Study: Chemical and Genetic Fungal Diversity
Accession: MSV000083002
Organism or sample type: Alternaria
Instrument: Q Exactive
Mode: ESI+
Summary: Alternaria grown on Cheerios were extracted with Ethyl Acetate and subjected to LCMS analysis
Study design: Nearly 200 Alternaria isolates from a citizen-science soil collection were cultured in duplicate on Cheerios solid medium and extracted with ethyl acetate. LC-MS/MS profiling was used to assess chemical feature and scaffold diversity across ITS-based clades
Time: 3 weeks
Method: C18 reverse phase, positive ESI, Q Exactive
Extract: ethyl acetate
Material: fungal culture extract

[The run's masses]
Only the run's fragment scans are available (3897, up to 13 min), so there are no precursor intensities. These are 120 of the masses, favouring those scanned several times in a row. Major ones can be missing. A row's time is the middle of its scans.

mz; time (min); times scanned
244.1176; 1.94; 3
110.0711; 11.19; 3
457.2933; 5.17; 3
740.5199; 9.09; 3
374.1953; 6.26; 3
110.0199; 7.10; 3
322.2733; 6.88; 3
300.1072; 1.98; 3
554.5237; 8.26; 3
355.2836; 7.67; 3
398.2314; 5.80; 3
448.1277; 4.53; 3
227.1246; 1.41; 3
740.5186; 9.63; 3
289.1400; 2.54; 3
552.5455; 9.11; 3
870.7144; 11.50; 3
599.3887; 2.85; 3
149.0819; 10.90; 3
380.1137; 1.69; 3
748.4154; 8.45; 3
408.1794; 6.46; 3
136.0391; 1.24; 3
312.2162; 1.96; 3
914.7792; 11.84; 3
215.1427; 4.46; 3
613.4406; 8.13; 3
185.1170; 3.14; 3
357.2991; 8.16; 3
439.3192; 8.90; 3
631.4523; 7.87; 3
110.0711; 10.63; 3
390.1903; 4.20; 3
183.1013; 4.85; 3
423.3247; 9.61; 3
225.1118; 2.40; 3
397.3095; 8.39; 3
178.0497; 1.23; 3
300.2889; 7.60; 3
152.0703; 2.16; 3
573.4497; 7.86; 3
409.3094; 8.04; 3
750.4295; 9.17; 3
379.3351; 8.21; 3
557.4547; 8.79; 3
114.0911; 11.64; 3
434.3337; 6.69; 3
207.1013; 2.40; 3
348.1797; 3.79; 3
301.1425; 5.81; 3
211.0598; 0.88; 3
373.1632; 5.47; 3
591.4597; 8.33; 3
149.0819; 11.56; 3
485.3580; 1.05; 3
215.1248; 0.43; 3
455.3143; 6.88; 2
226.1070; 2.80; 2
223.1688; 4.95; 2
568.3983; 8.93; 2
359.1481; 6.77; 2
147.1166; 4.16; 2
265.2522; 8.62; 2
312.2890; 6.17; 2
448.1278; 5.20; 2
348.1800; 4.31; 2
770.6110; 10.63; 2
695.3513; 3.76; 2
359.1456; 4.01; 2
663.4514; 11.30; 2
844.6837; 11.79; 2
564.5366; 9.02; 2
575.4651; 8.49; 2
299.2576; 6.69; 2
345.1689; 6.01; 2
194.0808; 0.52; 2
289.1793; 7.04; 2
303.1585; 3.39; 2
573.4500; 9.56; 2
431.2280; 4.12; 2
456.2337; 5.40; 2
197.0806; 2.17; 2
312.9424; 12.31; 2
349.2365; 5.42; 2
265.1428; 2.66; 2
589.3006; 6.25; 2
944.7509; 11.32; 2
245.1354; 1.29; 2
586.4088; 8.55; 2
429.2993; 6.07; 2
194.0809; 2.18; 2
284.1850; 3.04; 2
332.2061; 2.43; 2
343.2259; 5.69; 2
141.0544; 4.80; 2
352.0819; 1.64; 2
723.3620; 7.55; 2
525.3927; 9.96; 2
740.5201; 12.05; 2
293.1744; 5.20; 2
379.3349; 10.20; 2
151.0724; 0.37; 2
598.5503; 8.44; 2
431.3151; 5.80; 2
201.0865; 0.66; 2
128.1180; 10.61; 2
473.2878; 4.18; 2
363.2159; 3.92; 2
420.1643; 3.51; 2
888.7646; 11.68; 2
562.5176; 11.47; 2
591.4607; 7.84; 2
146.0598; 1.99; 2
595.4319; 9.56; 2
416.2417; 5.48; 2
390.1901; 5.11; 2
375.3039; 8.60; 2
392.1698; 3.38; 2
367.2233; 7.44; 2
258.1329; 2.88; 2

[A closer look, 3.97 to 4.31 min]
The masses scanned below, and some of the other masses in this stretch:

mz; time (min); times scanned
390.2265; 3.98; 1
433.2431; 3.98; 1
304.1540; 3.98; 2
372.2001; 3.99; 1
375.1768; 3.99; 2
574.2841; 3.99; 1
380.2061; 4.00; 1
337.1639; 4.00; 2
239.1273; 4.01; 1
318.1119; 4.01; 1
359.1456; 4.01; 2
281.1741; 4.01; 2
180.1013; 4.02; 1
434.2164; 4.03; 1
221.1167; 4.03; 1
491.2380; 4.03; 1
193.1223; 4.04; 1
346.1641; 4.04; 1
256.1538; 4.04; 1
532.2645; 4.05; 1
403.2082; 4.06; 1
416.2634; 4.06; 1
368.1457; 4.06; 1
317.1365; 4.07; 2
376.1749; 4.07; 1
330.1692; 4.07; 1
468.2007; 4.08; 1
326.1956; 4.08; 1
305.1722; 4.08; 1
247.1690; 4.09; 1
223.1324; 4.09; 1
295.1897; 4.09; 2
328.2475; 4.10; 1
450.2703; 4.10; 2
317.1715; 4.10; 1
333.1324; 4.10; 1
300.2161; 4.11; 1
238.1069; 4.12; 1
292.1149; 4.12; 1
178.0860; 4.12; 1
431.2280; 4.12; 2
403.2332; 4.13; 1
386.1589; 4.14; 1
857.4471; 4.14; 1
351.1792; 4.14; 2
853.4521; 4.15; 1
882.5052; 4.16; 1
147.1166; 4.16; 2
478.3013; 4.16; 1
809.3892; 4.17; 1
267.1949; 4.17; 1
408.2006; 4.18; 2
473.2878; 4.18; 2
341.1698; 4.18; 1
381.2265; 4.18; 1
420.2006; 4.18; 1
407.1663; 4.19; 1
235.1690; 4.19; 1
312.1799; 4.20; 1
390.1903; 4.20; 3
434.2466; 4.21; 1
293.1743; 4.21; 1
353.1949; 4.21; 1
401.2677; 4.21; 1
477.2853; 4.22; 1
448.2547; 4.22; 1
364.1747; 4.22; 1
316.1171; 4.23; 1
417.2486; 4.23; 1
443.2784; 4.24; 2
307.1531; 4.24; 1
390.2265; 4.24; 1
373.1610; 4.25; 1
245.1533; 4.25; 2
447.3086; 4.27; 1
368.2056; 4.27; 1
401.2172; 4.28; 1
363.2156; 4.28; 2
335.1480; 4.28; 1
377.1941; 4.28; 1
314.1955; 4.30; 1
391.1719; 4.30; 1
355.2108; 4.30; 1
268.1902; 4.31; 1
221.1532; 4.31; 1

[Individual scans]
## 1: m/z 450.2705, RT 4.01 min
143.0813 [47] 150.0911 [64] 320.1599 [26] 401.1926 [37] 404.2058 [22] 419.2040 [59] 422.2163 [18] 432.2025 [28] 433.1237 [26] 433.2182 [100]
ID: Tentative composition C22H36N5O5+. This scan alone may not settle the call. Much of the strong signal is not assigned to this ion.

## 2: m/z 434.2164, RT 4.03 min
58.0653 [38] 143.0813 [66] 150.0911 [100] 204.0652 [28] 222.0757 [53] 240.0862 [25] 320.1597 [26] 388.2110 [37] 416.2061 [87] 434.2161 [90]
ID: Likely formula C23H31NO7 ([M+H]+, ion C23H32NO7+).
Peak formulas, by exact mass:
58.0653 C3H8N+
150.0911 C9H12NO+
204.0652 C11H10NO3+
222.0757 C11H12NO4+
240.0862 C11H14NO5+
388.2110 C22H30NO5+ (CH2O2 lost)
416.2061 C23H30NO6+ (H2O lost)
434.2161 C23H32NO7+ precursor

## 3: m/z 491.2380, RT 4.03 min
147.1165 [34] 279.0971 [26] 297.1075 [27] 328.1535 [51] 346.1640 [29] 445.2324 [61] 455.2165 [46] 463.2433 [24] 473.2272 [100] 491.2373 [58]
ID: Likely formula C25H34N2O8 ([M+H]+, ion C25H35N2O8+). Class: Carboxylic acids and derivatives.
Peak formulas, by exact mass:
279.0971 C13H15N2O5+
297.1075 C13H17N2O6+
328.1535 C19H22NO4+
346.1640 C19H24NO5+
445.2324 C24H33N2O6+ (CH2O2 lost)
455.2165 C25H31N2O6+ (2 H2O lost)
463.2433 C24H35N2O7+ (CO lost)
473.2272 C25H33N2O7+ (H2O lost)
491.2373 C25H35N2O8+ precursor

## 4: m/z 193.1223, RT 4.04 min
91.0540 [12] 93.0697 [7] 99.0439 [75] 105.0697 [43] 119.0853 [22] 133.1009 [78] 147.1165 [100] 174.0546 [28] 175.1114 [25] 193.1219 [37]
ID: The ion is C12H17O2+.
Peak formulas, by exact mass:
91.0540 C7H7+
93.0697 C7H9+
99.0439 C5H7O2+ (C7H10 lost)
105.0697 C8H9+ (C4H8O2 lost)
119.0853 C9H11+ (C3H6O2 lost)
175.1114 C12H15O+ (H2O lost)
193.1219 C12H17O2+ precursor

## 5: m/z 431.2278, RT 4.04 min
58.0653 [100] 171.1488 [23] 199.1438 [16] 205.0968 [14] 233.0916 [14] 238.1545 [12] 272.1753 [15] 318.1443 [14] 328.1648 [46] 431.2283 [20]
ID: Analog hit: Tentoxin | CC(C)CC1NC(=O)C(C)N(C)C(=O)CNC(=O)C(=Cc2ccccc2)N(C)C1=O | [M+H]+ | delta +15.9949 | +O. (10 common, 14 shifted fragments) Ion C22H31N4O5+, neutral C22H30N4O5. Reads as an extra oxygen (hydroxylated or oxidized form). The formula is firmer than the structure.
Peak formulas, by exact mass:
58.0653 C3H8N+
171.1488 C9H19N2O+
199.1438 C10H19N2O2+
205.0968 C11H13N2O2+
233.0916 C12H13N2O3+
238.1545 C12H20N3O2+
272.1753 C16H22N3O+
318.1443 C16H20N3O4+
328.1648 C18H22N3O3+
431.2283 C22H31N4O5+ precursor

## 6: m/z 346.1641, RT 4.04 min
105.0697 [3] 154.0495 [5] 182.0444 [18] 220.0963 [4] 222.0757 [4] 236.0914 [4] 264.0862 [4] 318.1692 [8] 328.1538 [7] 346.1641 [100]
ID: The ion is C19H24NO5+.
Peak formulas, by exact mass:
105.0697 C8H9+
154.0495 C7H8NO3+
182.0444 C8H8NO4+
220.0963 C12H14NO3+
222.0757 C11H12NO4+
236.0914 C12H14NO4+
264.0862 C13H14NO5+ (C6H10 lost)
318.1692 C18H24NO4+ (CO lost)
328.1538 C19H22NO4+ (H2O lost)
346.1641 C19H24NO5+ precursor

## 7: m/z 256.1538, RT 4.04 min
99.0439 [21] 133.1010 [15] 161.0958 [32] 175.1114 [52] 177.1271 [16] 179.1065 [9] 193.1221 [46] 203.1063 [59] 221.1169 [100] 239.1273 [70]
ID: Likely formula C13H18O4 ([M+NH4]+, ion C13H22NO4+).
Peak formulas, by exact mass:
99.0439 C5H7O2+
161.0958 C11H13O+
175.1114 C12H15O+
177.1271 C12H17O+ (CH5NO3 lost)
179.1065 C11H15O2+ (C2H7NO2 lost)
193.1221 C12H17O2+ (CH5NO2 lost)
203.1063 C13H15O2+ (2 H2O + NH3 lost)
221.1169 C13H17O3+ (H2O + NH3 lost)
239.1273 C13H19O4+ (NH3 lost)
Chance of each structure for C13H18O4 [M+NH4]+:
CC12CCC(O)(CC=CC3CC(=O)OC3C1)O2 (6%)
CC12CCC(=O)C(CCC(=O)O)C1CCC2=O (5%)
other (89%)

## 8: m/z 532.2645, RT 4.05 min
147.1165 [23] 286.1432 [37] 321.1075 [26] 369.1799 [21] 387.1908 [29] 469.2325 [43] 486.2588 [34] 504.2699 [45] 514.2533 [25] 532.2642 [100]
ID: Likely formula C27H37N3O8 ([M+H]+, ion C27H38N3O8+).
Peak formulas, by exact mass:
286.1432 C17H20NO3+
321.1075 C15H17N2O6+
369.1799 C21H25N2O4+
387.1908 C21H27N2O5+
469.2325 C26H33N2O6+ (CH5NO2 lost)
486.2588 C26H36N3O6+ (CH2O2 lost)
504.2699 C26H38N3O7+ (CO lost)
514.2533 C27H36N3O7+ (H2O lost)
532.2642 C27H38N3O8+ precursor

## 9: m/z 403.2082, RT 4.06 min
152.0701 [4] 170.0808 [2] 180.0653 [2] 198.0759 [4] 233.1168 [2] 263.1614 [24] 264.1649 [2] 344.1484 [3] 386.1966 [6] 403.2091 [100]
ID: Likely formula C21H32O6 ([M+Na]+, ion C21H32NaO6+). This scan alone may not settle the call.
Peak formulas, by exact mass:
233.1168 C14H17O3+
263.1614 C14H24NaO3+
403.2091 C21H32NaO6+ precursor
Chance of each structure for C21H32O6 [M+Na]+:
Tricycloalterfurene C, CC(=CC1CC2(C)OC3=C(CC2O1)C(=O)CCC3O)CCC(O)C(C)(C)O (11%)
Tricycloalterfurene D, CC(=CC1CC2(C)OC3=C(CC2O1)C(=O)C(O)CC3)CCC(O)C(C)(C)O (11%)
CC1CC(=O)C2=C(O1)OC1(C)CCC3(O)C(C)(C)C(O)CC(O)C3(C)C1C2 (5%)
other (73%)

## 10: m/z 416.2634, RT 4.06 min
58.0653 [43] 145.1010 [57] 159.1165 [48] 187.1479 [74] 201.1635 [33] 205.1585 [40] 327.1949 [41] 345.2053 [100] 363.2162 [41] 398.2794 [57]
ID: Tentative composition C21H38NO7+.
Peak formulas, by exact mass:
145.1010 C11H13+
159.1165 C12H15+
187.1479 C14H19+
201.1635 C15H21+
205.1585 C14H21O+
327.1949 C21H27O3+
345.2053 C21H29O4+
363.2162 C21H31O5+ (2 H2O + NH3 lost)

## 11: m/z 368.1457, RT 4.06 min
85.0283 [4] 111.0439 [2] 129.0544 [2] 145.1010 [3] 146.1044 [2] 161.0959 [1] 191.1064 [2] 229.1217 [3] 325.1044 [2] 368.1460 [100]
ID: Likely formula C19H23NO5 ([M+Na]+, ion C19H23NNaO5+). Another ion of the same compound would help confirm this.
Peak formulas, by exact mass:
85.0283 C4H5O2+
111.0439 C6H7O2+
129.0544 C6H9O3+
145.1010 C11H13+
161.0959 C11H13O+
191.1064 C12H15O2+
229.1217 C15H17O2+
325.1044 C17H18NaO5+ (C2H5N lost)
368.1460 C19H23NNaO5+ precursor

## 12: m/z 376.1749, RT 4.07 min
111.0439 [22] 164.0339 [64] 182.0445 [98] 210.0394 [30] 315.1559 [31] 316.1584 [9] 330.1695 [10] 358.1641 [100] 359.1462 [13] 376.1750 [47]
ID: [M+H]+ of C20H25NO6; a weak lead is CC1C=CC2CCCCC2C1C(=O)C1(O)C(=O)N2CCC3C(=O)OC1C32O or something close to it.
Peak formulas, by exact mass:
111.0439 C6H7O2+
164.0339 C8H6NO3+
182.0445 C8H8NO4+
210.0394 C9H8NO5+
330.1695 C19H24NO4+ (CH2O2 lost)
358.1641 C20H24NO5+ (H2O lost)
376.1750 C20H26NO6+ precursor
Chance of each structure for C20H25NO6 [M+H]+:
CC1C=CC2CCCCC2C1C(=O)C1(O)C(=O)N2CCC3C(=O)OC1C32O (26%)
other (74%)

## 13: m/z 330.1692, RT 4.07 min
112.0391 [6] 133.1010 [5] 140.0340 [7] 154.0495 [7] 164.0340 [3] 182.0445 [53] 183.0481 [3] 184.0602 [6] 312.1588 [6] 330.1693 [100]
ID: The ion is C19H24NO4+.
Peak formulas, by exact mass:
112.0391 C5H6NO2+
140.0340 C6H6NO3+
154.0495 C7H8NO3+
164.0340 C8H6NO3+
182.0445 C8H8NO4+
184.0602 C8H10NO4+
312.1588 C19H22NO3+ (H2O lost)
330.1693 C19H24NO4+ precursor

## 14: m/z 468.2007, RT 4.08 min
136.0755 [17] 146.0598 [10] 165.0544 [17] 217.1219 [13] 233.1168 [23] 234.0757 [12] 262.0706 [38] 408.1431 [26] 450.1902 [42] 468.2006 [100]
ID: The ion is C26H30NO7+.
Peak formulas, by exact mass:
136.0755 C8H10NO+
146.0598 C9H8NO+
165.0544 C9H9O3+
217.1219 C14H17O2+
233.1168 C14H17O3+
234.0757 C12H12NO4+
262.0706 C13H12NO5+
408.1431 C23H22NO6+ (C3H8O lost)
450.1902 C26H28NO6+ (H2O lost)
468.2006 C26H30NO7+ precursor

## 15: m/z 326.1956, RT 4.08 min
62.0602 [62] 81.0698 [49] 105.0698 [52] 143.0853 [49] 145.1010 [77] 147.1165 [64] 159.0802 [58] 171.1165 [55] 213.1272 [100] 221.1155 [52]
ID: The ion is C17H28NO5+.
Peak formulas, by exact mass:
62.0602 C2H8NO+
81.0698 C6H9+
105.0698 C8H9+
143.0853 C11H11+
145.1010 C11H13+
159.0802 C11H11O+
171.1165 C13H15+
213.1272 C15H17O+

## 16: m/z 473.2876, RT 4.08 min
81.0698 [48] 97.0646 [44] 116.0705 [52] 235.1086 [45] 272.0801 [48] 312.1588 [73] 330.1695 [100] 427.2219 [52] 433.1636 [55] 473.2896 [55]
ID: Fragments with one fitting formula: 116.0705 C5H10NO2+, 97.0646 C6H9O+, 81.0698 C6H9+.

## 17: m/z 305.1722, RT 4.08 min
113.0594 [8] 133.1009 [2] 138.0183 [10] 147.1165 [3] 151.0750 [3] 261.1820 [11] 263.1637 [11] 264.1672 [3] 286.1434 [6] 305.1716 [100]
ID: Likely formula C16H26O4 ([M+Na]+, ion C16H26NaO4+). This scan alone may not settle the call.
Peak formulas, by exact mass:
113.0594 C6H9O2+
151.0750 C9H11O2+
261.1820 C15H26NaO2+ (CO2 lost)
263.1637 C16H23O3+
305.1716 C16H26NaO4+ precursor

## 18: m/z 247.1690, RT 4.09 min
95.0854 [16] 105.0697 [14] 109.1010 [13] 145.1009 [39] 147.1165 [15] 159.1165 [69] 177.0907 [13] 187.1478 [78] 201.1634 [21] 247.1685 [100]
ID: The ion is C16H23O2+.
Peak formulas, by exact mass:
95.0854 C7H11+
105.0697 C8H9+
109.1010 C8H13+
145.1009 C11H13+
159.1165 C12H15+ (C4H8O2 lost)
177.0907 C11H13O2+ (C5H10 lost)
187.1478 C14H19+ (C2H4O2 lost)
201.1634 C15H21+ (CH2O2 lost)
247.1685 C16H23O2+ precursor

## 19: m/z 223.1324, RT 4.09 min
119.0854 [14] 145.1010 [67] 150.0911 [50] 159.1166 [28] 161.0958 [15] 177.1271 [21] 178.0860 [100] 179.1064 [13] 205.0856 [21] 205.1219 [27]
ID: Likely formula C13H18O3 ([M+H]+, ion C13H19O3+).
Peak formulas, by exact mass:
119.0854 C9H11+
145.1010 C11H13+ (C2H6O3 lost)
159.1166 C12H15+ (CH2O2 + H2O lost)
161.0958 C11H13O+ (C2H6O2 lost)
177.1271 C12H17O+ (CH2O2 lost)
179.1064 C11H15O2+ (C2H4O lost)
205.1219 C13H17O2+ (H2O lost)

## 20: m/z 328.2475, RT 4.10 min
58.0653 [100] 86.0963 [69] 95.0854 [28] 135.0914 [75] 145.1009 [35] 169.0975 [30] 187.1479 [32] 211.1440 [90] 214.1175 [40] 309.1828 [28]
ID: Tentative composition C18H34NO4+.
Peak formulas, by exact mass:
95.0854 C7H11+
145.1009 C11H13+

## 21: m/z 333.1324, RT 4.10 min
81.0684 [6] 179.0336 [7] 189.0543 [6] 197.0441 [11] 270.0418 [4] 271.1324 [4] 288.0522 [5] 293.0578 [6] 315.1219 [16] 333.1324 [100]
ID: Likely formula C18H20O6 ([M+H]+, ion C18H21O6+).
Peak formulas, by exact mass:
179.0336 C9H7O4+
189.0543 C11H9O3+
197.0441 C9H9O5+
271.1324 C17H19O3+ (CH2O3 lost)
315.1219 C18H19O5+ (H2O lost)
333.1324 C18H21O6+ precursor

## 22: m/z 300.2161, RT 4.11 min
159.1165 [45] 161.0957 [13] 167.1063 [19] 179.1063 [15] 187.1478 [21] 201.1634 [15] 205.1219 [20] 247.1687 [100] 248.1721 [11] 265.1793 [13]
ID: Likely formula C16H26O4 ([M+NH4]+, ion C16H30NO4+).
Peak formulas, by exact mass:
159.1165 C12H15+
161.0957 C11H13O+
167.1063 C10H15O2+
187.1478 C14H19+
201.1634 C15H21+
205.1219 C13H17O2+
247.1687 C16H23O2+ (2 H2O + NH3 lost)
265.1793 C16H25O3+ (H2O + NH3 lost)
Chance of each structure for C16H26O4 [M+NH4]+:
CC12CCC3C(C)(C)C(O)CC(O)C3(C)C1CC(=O)O2 (11%)
CC12CC(O)C3C(C)(C)C(O)CCC3(C)C1CC(=O)O2 (6%)
other (83%)

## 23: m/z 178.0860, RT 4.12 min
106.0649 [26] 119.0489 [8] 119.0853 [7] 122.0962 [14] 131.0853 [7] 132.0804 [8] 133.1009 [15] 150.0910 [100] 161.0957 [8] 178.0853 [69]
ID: The ion is C10H12NO2+. May be an in-source fragment.
Peak formulas, by exact mass:
106.0649 C7H8N+ (C3H4O2 lost)
119.0489 C8H7O+ (C2H5NO lost)
119.0853 C9H11+ (CHNO2 lost)
122.0962 C8H12N+ (C2O2 lost)
132.0804 C9H10N+ (CH2O2 lost)
150.0910 C9H12NO+ (CO lost)
178.0853 C10H12NO2+ precursor

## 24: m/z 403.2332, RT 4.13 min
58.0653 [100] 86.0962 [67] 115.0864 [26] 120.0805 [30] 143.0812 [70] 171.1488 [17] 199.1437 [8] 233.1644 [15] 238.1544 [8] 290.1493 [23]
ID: Likely formula C21H30N4O4 ([M+H]+, ion C21H31N4O4+). Class: Carboxylic acids and derivatives.
Peak formulas, by exact mass:
58.0653 C3H8N+
86.0962 C5H12N+
115.0864 C5H11N2O+
120.0805 C8H10N+
143.0812 C6H11N2O2+
171.1488 C9H19N2O+
199.1437 C10H19N2O2+
233.1644 C14H21N2O+
238.1544 C12H20N3O2+
290.1493 C15H20N3O3+

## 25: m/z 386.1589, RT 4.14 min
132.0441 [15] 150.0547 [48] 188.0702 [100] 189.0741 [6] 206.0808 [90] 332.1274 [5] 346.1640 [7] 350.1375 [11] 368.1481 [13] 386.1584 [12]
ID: Likely formula C21H23NO6 ([M+H]+, ion C21H24NO6+).
Peak formulas, by exact mass:
132.0441 C8H6NO+
150.0547 C8H8NO2+
188.0702 C11H10NO2+
206.0808 C11H12NO3+
332.1274 C21H18NO3+ (3 H2O lost)
350.1375 C21H20NO4+ (2 H2O lost)
368.1481 C21H22NO5+ (H2O lost)
386.1584 C21H24NO6+ precursor

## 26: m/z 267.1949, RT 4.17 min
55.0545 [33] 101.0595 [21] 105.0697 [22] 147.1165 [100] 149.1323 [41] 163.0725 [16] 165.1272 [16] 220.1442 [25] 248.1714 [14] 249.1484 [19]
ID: Likely formula C16H26O3 ([M+H]+, ion C16H27O3+).
Peak formulas, by exact mass:
55.0545 C4H7+
101.0595 C5H9O2+
105.0697 C8H9+
149.1323 C11H17+
165.1272 C11H17O+

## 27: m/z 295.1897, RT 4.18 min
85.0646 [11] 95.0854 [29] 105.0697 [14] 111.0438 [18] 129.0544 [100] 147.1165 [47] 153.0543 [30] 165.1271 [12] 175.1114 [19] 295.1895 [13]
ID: Likely formula C17H26O4 ([M+H]+, ion C17H27O4+).
Peak formulas, by exact mass:
85.0646 C5H9O+
95.0854 C7H11+
105.0697 C8H9+
111.0438 C6H7O2+
129.0544 C6H9O3+
153.0543 C8H9O3+
165.1271 C11H17O+
175.1114 C12H15O+
295.1895 C17H27O4+ precursor

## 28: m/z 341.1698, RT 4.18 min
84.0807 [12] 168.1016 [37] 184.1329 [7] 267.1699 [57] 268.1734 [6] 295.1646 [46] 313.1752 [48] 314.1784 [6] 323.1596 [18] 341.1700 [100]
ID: Likely formula C16H24N2O6 ([M+H]+, ion C16H25N2O6+).
Peak formulas, by exact mass:
84.0807 C5H10N+
168.1016 C9H14NO2+
184.1329 C10H18NO2+
267.1699 C14H23N2O3+ (C2H2O3 lost)
295.1646 C15H23N2O4+ (CH2O2 lost)
313.1752 C15H25N2O5+ (CO lost)
323.1596 C16H23N2O5+ (H2O lost)
341.1700 C16H25N2O6+ precursor

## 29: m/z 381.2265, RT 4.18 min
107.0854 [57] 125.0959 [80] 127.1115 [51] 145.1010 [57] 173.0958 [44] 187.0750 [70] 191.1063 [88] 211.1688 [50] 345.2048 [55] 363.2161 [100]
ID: The ion is C21H33O6+.
Peak formulas, by exact mass:
107.0854 C8H11+
125.0959 C8H13O+
127.1115 C8H15O+
145.1010 C11H13+
173.0958 C12H13O+
187.0750 C12H11O2+
191.1063 C12H15O2+
211.1688 C13H23O2+
345.2048 C21H29O4+ (2 H2O lost)
363.2161 C21H31O5+ (H2O lost)

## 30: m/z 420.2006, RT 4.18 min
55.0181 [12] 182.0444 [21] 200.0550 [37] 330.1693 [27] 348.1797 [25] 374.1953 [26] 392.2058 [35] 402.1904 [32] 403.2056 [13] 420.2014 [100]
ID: Likely formula C22H29NO7 ([M+H]+, ion C22H30NO7+).
Peak formulas, by exact mass:
55.0181 C3H3O+
182.0444 C8H8NO4+
200.0550 C8H10NO5+
330.1693 C19H24NO4+ (C3H6O3 lost)
348.1797 C19H26NO5+ (C3H4O2 lost)
374.1953 C21H28NO5+ (CH2O2 lost)
392.2058 C21H30NO6+ (CO lost)
402.1904 C22H28NO6+ (H2O lost)
420.2014 C22H30NO7+ precursor

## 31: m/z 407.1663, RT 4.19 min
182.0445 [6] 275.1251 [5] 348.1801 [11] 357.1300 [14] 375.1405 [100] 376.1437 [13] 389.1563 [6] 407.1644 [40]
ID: Likely formula C19H28O8 ([M+Na]+, ion C19H28NaO8+).
Peak formulas, by exact mass:
275.1251 C14H20NaO4+
375.1405 C18H24NaO7+ (CH4O lost)
389.1563 C19H26NaO7+ (H2O lost)
407.1644 C19H28NaO8+ precursor

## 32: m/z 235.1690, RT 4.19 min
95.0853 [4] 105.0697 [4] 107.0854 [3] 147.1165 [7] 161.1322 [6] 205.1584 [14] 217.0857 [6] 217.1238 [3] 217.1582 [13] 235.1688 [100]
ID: The ion is C15H23O2+.
Peak formulas, by exact mass:
95.0853 C7H11+
105.0697 C8H9+
107.0854 C8H11+
161.1322 C12H17+ (C3H6O2 lost)
205.1584 C14H21O+ (CH2O lost)
217.1582 C15H21O+ (H2O lost)
235.1688 C15H23O2+ precursor

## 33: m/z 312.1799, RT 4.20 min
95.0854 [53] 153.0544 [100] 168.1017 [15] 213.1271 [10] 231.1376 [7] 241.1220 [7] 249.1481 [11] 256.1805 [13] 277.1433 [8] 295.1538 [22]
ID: Likely formula C16H22O5 ([M+NH4]+, ion C16H26NO5+).
Peak formulas, by exact mass:
95.0854 C7H11+
153.0544 C8H9O3+
168.1017 C9H14NO2+
213.1271 C15H17O+
231.1376 C15H19O2+
241.1220 C16H17O2+
249.1481 C15H21O3+ (CH5NO2 lost)
277.1433 C16H21O4+ (H2O + NH3 lost)
295.1538 C16H23O5+ (NH3 lost)

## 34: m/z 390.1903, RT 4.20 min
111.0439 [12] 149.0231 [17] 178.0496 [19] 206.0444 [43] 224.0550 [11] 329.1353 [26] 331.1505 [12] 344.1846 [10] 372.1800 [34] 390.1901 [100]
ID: Likely formula C21H27NO6 ([M+H]+, ion C21H28NO6+).
Peak formulas, by exact mass:
111.0439 C6H7O2+
149.0231 C8H5O3+
178.0496 C9H8NO3+
206.0444 C10H8NO4+
224.0550 C10H10NO5+
344.1846 C20H26NO4+ (CH2O2 lost)
372.1800 C21H26NO5+ (H2O lost)
390.1901 C21H28NO6+ precursor

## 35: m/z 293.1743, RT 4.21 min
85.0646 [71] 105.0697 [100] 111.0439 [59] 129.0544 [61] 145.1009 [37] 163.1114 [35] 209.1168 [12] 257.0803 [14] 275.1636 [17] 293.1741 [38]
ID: The ion is C17H25O4+.
Peak formulas, by exact mass:
85.0646 C5H9O+
105.0697 C8H9+
111.0439 C6H7O2+
129.0544 C6H9O3+
145.1009 C11H13+
163.1114 C11H15O+
209.1168 C12H17O3+ (C5H8O lost)
275.1636 C17H23O3+ (H2O lost)
293.1741 C17H25O4+ precursor

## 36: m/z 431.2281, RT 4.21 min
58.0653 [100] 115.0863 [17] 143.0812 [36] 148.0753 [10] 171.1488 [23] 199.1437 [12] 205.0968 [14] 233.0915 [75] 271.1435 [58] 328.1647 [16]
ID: Likely formula C22H30N4O5 ([M+H]+, ion C22H31N4O5+).
Peak formulas, by exact mass:
58.0653 C3H8N+
115.0863 C5H11N2O+
143.0812 C6H11N2O2+
148.0753 C9H10NO+
171.1488 C9H19N2O+
199.1437 C10H19N2O2+
205.0968 C11H13N2O2+
233.0915 C12H13N2O3+
271.1435 C16H19N2O2+
328.1647 C18H22N3O3+

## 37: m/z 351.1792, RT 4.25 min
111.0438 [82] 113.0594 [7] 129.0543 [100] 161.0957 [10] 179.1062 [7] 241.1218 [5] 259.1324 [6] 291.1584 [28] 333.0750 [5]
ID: Tentative composition C19H27O6+.
Peak formulas, by exact mass:
111.0438 C6H7O2+
113.0594 C6H9O2+
129.0543 C6H9O3+
161.0957 C11H13O+
179.1062 C11H15O2+
241.1218 C16H17O2+
259.1324 C16H19O3+ (C3H8O3 lost)
291.1584 C17H23O4+ (C2H4O2 lost)

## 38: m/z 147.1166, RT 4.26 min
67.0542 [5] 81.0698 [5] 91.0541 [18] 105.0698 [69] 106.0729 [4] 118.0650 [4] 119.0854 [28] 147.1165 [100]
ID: The ion is C11H15+.
Peak formulas, by exact mass:
67.0542 C5H7+ (C6H8 lost)
81.0698 C6H9+ (C5H6 lost)
91.0541 C7H7+ (C4H8 lost)
105.0698 C8H9+ (C3H6 lost)
119.0854 C9H11+ (C2H4 lost)

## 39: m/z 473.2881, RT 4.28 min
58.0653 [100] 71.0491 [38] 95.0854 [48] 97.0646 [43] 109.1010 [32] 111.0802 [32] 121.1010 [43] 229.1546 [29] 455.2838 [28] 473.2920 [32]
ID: The ion is C28H41O6+. This scan alone may not settle the call.
Peak formulas, by exact mass:
71.0491 C4H7O+
95.0854 C7H11+
97.0646 C6H9O+
109.1010 C8H13+
111.0802 C7H11O+
473.2920 C28H41O6+ precursor

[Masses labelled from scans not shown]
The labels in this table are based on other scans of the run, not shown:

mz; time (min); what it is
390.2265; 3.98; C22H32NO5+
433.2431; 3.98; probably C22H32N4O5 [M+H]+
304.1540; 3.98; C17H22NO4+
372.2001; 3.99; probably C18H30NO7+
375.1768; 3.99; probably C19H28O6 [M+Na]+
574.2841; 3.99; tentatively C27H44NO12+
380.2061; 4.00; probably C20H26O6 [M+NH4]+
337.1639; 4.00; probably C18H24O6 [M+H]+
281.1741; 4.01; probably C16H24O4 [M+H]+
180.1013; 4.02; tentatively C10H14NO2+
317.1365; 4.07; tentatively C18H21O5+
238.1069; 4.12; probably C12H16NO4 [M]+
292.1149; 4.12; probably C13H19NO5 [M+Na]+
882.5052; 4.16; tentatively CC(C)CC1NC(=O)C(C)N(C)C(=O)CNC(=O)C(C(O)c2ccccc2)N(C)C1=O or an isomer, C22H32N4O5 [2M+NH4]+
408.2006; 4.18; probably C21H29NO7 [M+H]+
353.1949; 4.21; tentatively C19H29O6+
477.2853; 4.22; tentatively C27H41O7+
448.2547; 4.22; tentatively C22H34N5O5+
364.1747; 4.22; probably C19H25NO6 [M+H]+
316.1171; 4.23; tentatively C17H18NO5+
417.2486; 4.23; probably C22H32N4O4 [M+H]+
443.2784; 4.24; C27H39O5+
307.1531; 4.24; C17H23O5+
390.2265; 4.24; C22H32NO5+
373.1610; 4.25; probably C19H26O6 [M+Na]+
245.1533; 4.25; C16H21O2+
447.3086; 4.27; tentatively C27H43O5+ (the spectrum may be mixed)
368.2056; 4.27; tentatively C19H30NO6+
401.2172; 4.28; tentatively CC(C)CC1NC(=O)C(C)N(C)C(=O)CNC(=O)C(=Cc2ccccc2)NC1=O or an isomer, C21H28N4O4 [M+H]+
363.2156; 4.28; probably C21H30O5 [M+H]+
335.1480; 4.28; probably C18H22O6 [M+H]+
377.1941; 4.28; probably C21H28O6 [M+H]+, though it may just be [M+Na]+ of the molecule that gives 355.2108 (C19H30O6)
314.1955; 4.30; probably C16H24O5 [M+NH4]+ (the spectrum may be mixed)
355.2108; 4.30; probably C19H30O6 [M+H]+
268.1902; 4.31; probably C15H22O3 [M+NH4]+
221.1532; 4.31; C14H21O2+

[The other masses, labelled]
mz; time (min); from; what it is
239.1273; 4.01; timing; probably [M+H]+ of the molecule that gives 256.1538 (C13H18O4)
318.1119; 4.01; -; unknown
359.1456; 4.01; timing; probably [M+Na]+ of the molecule that gives 337.1639 (C18H24O6)
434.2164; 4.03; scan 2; probably C23H31NO7 [M+H]+
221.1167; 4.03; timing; probably [M+H-H2O]+ of the molecule that gives 256.1538 (C13H18O4)
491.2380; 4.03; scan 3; probably C25H34N2O8 [M+H]+
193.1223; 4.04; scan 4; C12H17O2+
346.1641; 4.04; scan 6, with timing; probably [M+H]+ of the molecule that gives 368.1457 (C19H23NO5)
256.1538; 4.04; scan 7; probably C13H18O4 [M+NH4]+
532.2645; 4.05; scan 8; probably C27H37N3O8 [M+H]+
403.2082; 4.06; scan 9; probably C21H32O6 [M+Na]+
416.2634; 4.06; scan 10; tentatively C21H38NO7+
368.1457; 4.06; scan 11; probably C19H23NO5 [M+Na]+
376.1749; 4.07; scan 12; tentatively CC1C=CC2CCCCC2C1C(=O)C1(O)C(=O)N2CCC3C(=O)OC1C32O or an isomer, C20H25NO6 [M+H]+
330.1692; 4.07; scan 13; C19H24NO4+
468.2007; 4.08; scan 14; C26H30NO7+
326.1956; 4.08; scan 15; C17H28NO5+
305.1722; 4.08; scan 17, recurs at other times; probably C16H26O4 [M+Na]+ (perhaps background, or a peak's tail)
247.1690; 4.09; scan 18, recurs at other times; C16H23O2+ (perhaps background, or a peak's tail)
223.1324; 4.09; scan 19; probably C13H18O3 [M+H]+
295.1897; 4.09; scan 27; probably C17H26O4 [M+H]+
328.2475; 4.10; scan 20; tentatively C18H34NO4+
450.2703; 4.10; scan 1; tentatively C22H36N5O5+ (the spectrum may be mixed)
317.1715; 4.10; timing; probably [M+Na]+ of the molecule that gives 295.1897 (C17H26O4)
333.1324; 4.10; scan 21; probably C18H20O6 [M+H]+
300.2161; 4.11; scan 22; probably C16H26O4 [M+NH4]+
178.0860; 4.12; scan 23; C10H12NO2+
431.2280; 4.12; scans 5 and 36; probably C22H30N4O5 [M+H]+
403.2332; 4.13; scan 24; probably C21H30N4O4 [M+H]+
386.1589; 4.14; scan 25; probably C21H23NO6 [M+H]+
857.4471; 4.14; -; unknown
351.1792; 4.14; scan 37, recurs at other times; tentatively C19H27O6+ (perhaps background, or a peak's tail)
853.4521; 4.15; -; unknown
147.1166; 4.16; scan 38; C11H15+
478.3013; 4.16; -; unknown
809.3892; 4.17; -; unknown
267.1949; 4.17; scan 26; probably C16H26O3 [M+H]+
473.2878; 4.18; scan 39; probably C28H41O6+
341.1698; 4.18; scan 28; probably C16H24N2O6 [M+H]+
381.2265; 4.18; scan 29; C21H33O6+
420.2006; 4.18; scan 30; probably C22H29NO7 [M+H]+
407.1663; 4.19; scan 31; probably C19H28O8 [M+Na]+
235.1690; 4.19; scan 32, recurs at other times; C15H23O2+ (perhaps background, or a peak's tail)
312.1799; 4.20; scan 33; probably C16H22O5 [M+NH4]+
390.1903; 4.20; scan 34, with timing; probably [M+H-H2O]+ of the molecule that gives 408.2006 (C21H29NO7)
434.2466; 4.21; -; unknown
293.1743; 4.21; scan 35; C17H25O4+
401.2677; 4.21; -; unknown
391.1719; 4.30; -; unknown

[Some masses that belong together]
- At 4.00 min, 2 masses probably come from one molecule, C18H24O6: 337.1639 [M+H]+ and 359.1456 [M+Na]+.
- At 4.04 min, 3 masses probably come from one molecule, C13H18O4: 256.1538 [M+NH4]+, 239.1273 [M+H]+ and 221.1167 [M+H-H2O]+.
- At 4.06 min, 2 masses probably come from one molecule, C19H23NO5: 368.1457 [M+Na]+ and 346.1641 [M+H]+.
- At 4.09 min, 2 masses probably come from one molecule, C17H26O4: 295.1897 [M+H]+ and 317.1715 [M+Na]+.
- At 4.18 min, 2 masses probably come from one molecule, C21H29NO7: 408.2006 [M+H]+ and 390.1903 [M+H-H2O]+.